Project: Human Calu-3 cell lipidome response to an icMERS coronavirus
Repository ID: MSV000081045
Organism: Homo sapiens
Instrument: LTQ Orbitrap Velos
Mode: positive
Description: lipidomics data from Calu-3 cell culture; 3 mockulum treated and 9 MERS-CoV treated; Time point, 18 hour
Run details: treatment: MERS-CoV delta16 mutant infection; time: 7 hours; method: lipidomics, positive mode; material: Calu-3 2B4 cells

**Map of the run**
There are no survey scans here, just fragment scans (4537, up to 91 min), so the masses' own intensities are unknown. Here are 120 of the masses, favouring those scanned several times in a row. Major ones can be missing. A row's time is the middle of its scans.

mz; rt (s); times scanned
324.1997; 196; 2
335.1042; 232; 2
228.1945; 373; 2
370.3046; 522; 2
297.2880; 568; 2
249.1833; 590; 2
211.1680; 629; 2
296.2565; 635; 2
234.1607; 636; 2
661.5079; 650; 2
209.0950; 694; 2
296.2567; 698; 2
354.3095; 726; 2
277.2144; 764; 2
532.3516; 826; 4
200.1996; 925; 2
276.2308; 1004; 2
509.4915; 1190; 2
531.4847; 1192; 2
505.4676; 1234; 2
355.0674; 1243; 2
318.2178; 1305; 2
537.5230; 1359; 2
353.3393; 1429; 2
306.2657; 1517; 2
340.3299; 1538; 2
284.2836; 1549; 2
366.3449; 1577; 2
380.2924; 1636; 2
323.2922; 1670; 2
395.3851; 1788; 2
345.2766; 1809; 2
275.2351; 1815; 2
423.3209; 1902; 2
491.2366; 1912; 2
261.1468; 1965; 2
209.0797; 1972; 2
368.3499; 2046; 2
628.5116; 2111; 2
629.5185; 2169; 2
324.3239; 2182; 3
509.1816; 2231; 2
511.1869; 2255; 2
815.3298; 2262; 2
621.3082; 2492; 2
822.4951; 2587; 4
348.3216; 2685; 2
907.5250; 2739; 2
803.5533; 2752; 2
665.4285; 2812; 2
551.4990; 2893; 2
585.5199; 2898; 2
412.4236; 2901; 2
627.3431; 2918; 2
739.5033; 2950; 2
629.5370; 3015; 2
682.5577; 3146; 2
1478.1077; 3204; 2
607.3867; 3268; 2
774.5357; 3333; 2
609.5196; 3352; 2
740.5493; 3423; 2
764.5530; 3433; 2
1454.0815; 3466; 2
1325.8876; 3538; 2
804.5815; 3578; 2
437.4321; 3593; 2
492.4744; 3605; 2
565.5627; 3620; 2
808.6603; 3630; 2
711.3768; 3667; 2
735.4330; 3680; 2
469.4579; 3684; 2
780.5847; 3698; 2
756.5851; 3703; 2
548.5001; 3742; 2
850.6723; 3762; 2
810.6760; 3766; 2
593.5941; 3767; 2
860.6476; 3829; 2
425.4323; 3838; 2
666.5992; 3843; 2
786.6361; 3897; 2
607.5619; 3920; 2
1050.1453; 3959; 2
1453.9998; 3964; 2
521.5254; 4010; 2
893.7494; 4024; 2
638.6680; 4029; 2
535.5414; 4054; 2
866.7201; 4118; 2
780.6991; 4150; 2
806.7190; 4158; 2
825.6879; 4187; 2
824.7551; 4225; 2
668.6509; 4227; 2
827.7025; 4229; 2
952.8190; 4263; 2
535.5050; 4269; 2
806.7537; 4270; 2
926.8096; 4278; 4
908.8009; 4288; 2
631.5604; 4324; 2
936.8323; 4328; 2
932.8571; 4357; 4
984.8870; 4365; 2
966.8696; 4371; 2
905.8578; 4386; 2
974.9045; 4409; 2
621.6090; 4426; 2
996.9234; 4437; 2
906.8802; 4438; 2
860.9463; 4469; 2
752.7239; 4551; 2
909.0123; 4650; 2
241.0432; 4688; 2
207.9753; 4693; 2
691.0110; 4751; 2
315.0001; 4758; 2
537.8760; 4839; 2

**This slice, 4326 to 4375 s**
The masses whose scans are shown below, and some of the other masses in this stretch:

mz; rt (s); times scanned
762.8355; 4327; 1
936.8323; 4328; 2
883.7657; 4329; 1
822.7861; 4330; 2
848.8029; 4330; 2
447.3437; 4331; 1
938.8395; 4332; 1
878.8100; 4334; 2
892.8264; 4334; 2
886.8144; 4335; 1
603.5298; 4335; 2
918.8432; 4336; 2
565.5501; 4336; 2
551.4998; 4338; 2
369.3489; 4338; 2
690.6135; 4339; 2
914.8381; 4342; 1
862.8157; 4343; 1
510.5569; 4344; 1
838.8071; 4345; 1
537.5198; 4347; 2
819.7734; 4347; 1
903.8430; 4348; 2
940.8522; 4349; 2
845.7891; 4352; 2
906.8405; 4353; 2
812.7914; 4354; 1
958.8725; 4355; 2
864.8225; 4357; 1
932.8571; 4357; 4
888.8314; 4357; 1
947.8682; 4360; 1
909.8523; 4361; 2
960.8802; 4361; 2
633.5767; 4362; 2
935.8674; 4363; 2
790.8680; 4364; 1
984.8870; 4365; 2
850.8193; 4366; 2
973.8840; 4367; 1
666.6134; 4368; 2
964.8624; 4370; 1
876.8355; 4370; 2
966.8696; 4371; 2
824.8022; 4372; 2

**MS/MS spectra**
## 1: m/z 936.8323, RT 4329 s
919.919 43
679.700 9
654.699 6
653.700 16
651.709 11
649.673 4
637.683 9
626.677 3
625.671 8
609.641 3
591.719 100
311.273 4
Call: Best ion formula, uncertain: C61H110NO5+. A better scan would help confirm this.

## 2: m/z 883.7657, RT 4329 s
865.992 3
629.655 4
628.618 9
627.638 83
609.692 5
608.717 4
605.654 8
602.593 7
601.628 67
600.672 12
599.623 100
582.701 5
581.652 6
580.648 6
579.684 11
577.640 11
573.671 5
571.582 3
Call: The ion is C55H104NaO6+. (p = 0.93). Class: Glycerolipids. A better scan would help confirm this.
Assigned peaks: 627.638 C42H84NaO+ | 601.628 C42H81O+

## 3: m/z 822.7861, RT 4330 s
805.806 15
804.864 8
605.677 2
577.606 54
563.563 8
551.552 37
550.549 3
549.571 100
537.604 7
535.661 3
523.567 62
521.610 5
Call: Best ion formula, uncertain: C52H104NO5+. A better scan would help confirm this.

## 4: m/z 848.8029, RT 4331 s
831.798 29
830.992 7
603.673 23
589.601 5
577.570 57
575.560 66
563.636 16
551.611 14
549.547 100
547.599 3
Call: Best ion formula, uncertain: C54H106NO5+. A better scan would help confirm this. (p = 0.70).
Assigned peaks: 551.611 C38H79O+

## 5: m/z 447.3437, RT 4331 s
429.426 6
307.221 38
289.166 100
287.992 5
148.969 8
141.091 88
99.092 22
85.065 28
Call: Small ions: 141.091 C8H13O2+, 99.092 C5H11N2+.

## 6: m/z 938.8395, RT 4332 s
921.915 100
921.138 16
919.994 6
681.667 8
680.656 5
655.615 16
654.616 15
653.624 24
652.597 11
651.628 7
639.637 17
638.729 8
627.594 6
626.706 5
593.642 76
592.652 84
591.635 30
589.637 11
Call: Best ion formula, uncertain: C61H110NO5+. The selected precursor is its M+2 isotope peak.

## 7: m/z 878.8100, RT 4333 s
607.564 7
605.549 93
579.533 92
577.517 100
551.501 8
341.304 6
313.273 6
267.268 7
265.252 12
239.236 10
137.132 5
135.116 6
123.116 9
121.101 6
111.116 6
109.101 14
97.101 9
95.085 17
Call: Level 3: TG 52:1 | C55H104O6 | [M+NH4]+. Only the total of carbons and double bonds is known.
Assigned peaks: 607.564 C39H75O4+ | 605.549 C39H73O4+ | 579.533 C37H71O4+ | 577.517 C37H69O4+ | 551.501 C35H67O4+ | 341.304 C21H41O3+ | 313.273 C19H37O3+ | 267.268 C18H35O+ | 265.252 C18H33O+ | 239.236 C16H31O+ | 137.132 C10H17+ | 135.116 C10H15+ | 123.116 C9H15+ | 121.101 C9H13+ | 111.116 C8H15+ | 109.101 C8H13+ | 97.101 C7H13+ | 95.085 C7H11+

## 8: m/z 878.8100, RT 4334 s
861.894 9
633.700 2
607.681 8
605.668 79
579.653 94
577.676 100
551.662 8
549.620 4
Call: Best ion formula, uncertain: C55H108NO6+. A better scan would help confirm this.

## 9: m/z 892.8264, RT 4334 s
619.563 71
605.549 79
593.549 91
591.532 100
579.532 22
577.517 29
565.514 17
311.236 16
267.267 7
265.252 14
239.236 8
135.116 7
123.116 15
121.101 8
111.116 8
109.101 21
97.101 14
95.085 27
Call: Lipid: TG 53:1 (C56H106O6, [M+NH4]+). Sum composition; the individual chains are not resolved.
Assigned peaks: 619.563 C40H75O4+ | 605.549 C39H73O4+ | 593.549 C38H73O4+ | 591.532 C38H71O4+ | 579.532 C37H71O4+ | 577.517 C37H69O4+ | 311.236 C22H31O+ | 267.267 C18H35O+ | 265.252 C18H33O+ | 239.236 C16H31O+ | 135.116 C10H15+ | 123.116 C9H15+ | 121.101 C9H13+ | 111.116 C8H15+ | 109.101 C8H13+ | 97.101 C7H13+ | 95.085 C7H11+

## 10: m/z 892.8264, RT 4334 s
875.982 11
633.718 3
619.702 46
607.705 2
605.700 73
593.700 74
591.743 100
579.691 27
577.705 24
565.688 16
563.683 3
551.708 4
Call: Best ion formula, uncertain: C56H110NO6+. A better scan would help confirm this.

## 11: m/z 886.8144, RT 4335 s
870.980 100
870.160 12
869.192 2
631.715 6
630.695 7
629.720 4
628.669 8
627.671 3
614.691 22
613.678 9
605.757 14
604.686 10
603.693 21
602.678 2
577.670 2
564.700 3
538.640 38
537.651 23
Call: Best ion formula, uncertain: C57H108NO5+. A better scan would help confirm this.

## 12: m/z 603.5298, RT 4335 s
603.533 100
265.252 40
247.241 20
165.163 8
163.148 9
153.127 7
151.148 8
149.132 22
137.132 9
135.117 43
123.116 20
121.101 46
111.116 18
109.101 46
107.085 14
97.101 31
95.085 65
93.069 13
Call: C39H71O4+; most likely C39H72O5 as [M+H-H2O]+. No structure assigned. (p = 0.96). Class: Glycerolipids.
Assigned peaks: 603.533 C39H71O4+ (precursor) | 265.252 C18H33O+ | 247.241 C18H31+ | 165.163 C12H21+ | 163.148 C12H19+ | 153.127 C10H17O+ | 151.148 C11H19+ | 149.132 C11H17+ | 137.132 C10H17+ | 135.117 C10H15+ | 123.116 C9H15+ | 121.101 C9H13+ | 111.116 C8H15+ | 109.101 C8H13+ | 107.085 C8H11+ | 97.101 C7H13+ | 95.085 C7H11+ | 93.069 C7H9+

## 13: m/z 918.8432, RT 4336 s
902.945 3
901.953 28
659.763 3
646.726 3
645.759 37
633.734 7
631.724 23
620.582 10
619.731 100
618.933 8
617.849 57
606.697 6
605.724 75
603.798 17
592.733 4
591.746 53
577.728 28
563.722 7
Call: Best ion formula, uncertain: C58H112NO6+.

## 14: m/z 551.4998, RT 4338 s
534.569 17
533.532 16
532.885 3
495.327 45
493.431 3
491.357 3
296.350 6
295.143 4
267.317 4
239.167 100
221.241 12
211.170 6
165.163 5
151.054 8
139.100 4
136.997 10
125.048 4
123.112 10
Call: The ion is C35H67O4+. A better scan would help confirm this.

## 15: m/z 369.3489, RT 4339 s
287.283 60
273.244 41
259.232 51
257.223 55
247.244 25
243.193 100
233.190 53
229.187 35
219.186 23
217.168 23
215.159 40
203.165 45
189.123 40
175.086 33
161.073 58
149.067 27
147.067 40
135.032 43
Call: The ion is C27H45+. A better scan would help confirm this. Much of the strong signal is not assigned to this ion.

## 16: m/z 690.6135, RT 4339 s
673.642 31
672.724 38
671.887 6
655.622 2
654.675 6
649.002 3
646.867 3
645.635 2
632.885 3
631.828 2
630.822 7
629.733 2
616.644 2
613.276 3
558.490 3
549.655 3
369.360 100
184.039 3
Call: Best ion formula, uncertain: C47H80NO2+. A better scan would help confirm this. (p = 0.72)

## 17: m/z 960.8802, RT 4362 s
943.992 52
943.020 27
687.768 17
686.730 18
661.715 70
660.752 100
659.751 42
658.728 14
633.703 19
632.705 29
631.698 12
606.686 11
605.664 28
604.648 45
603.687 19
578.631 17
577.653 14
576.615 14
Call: Best ion formula, uncertain: C61H116NO6+. The selected precursor is its M+2 isotope peak.

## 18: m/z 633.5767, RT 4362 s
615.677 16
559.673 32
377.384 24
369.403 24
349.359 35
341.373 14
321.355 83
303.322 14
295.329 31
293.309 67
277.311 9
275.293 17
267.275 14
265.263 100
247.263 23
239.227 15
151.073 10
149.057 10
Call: Best ion formula, uncertain: C41H77O4+. A better scan would help confirm this.

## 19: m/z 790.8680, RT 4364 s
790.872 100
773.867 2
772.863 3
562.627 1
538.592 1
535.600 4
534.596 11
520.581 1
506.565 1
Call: Tentatively N,N-dioctadecyloctadecan-1-amine oxide, CCCCCCCCCCCCCCCCCC[N+]([O-])(CCCCCCCCCCCCCCCCCC)CCCCCCCCCCCCCCCCCC or a related isomer (C54H111NO, [M+H]+). (p = 0.60).
Assigned peaks: 790.872 C54H112NO+ (precursor) | 772.863 C54H110N+ | 562.627 C39H80N+ | 538.592 C36H76NO+ | 534.596 C37H76N+ | 520.581 C36H74N+ | 506.565 C35H72N+

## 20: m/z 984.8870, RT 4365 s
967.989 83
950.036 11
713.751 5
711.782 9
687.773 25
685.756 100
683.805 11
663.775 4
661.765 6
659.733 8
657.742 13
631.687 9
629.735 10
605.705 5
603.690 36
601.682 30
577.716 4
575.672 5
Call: The ion is C63H118NO6+. A better scan would help confirm this.

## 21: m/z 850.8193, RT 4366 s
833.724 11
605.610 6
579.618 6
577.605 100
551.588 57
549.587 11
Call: Best ion formula, uncertain: C54H108NO5+. A better scan would help confirm this.

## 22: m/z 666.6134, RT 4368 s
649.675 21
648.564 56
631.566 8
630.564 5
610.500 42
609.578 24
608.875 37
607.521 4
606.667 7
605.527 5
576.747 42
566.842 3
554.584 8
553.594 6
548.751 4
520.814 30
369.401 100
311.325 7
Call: Likely inorganic or metal-containing ion. (p = 0.65)

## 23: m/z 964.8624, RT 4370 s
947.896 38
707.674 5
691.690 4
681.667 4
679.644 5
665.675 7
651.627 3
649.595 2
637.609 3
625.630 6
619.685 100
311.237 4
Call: Best ion formula, uncertain: C63H114NO5+. A better scan would help confirm this.

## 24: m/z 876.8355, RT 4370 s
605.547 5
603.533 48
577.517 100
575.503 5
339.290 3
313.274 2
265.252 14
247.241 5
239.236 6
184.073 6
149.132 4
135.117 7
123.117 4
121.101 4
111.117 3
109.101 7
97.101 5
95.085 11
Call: Small ions: 135.117 C10H15+, 109.101 C8H13+, 95.085 C7H11+.

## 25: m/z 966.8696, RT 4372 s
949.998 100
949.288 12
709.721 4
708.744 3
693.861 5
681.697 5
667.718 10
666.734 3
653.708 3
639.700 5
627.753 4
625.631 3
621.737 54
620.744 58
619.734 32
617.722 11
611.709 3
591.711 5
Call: Best ion formula, uncertain: C63H114NO5+. The selected precursor is its M+2 isotope peak.

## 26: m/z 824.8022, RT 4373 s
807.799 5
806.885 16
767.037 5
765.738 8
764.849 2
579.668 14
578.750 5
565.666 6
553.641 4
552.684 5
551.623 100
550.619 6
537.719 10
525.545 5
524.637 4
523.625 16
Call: Best ion formula, uncertain: C52H106NO5+. A better scan would help confirm this.

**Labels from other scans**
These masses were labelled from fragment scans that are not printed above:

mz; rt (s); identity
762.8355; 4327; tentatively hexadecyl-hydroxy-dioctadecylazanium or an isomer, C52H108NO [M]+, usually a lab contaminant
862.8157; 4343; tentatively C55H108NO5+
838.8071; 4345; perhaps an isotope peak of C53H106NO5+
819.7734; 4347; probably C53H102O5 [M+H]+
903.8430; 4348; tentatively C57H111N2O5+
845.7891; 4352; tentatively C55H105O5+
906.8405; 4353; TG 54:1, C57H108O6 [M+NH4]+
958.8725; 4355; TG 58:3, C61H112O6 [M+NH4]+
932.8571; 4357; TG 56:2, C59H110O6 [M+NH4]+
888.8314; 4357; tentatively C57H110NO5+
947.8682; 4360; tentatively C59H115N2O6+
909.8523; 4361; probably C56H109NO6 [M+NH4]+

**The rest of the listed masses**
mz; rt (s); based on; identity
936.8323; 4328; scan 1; tentatively C61H110NO5+
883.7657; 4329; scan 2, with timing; probably [M+Na]+ of the molecule that gives 878.8100 (TG 52:1)
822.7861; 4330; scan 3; tentatively C52H104NO5+
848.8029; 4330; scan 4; tentatively C54H106NO5+
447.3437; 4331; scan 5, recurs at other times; unlabelled (perhaps background, or a peak's tail)
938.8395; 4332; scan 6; perhaps an isotope peak of C61H110NO5+
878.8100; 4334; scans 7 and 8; TG 52:1, C55H104O6 [M+NH4]+
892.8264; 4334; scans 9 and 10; TG 53:1, C56H106O6 [M+NH4]+
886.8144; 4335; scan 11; tentatively C57H108NO5+
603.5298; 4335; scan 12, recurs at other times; probably C39H72O5 [M+H-H2O]+ (perhaps background, or a peak's tail)
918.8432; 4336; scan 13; tentatively C58H112NO6+
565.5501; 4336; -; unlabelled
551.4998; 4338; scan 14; probably C35H67O4+
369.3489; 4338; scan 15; probably C27H45+ (the spectrum may be mixed)
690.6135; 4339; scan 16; tentatively C47H80NO2+
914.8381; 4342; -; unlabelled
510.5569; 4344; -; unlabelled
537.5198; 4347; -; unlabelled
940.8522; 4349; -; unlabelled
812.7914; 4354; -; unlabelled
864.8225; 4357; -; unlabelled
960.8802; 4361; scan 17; perhaps an isotope peak of C61H116NO6+
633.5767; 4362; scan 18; tentatively C41H77O4+
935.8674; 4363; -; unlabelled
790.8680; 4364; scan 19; tentatively N,N-dioctadecyloctadecan-1-amine oxide or an isomer, C54H111NO [M+H]+, usually a lab contaminant
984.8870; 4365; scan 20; probably C63H118NO6+
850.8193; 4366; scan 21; tentatively C54H108NO5+
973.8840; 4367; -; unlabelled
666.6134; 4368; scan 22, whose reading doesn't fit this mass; unlabelled
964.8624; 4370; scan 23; tentatively C63H114NO5+
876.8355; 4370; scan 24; unlabelled
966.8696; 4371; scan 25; perhaps an isotope peak of C63H114NO5+
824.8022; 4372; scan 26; tentatively C52H106NO5+

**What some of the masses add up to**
- At 4334 s, 2 masses probably come from one molecule, TG 52:1 (C55H104O6): 878.8100 [M+NH4]+ and 883.7657 [M+Na]+.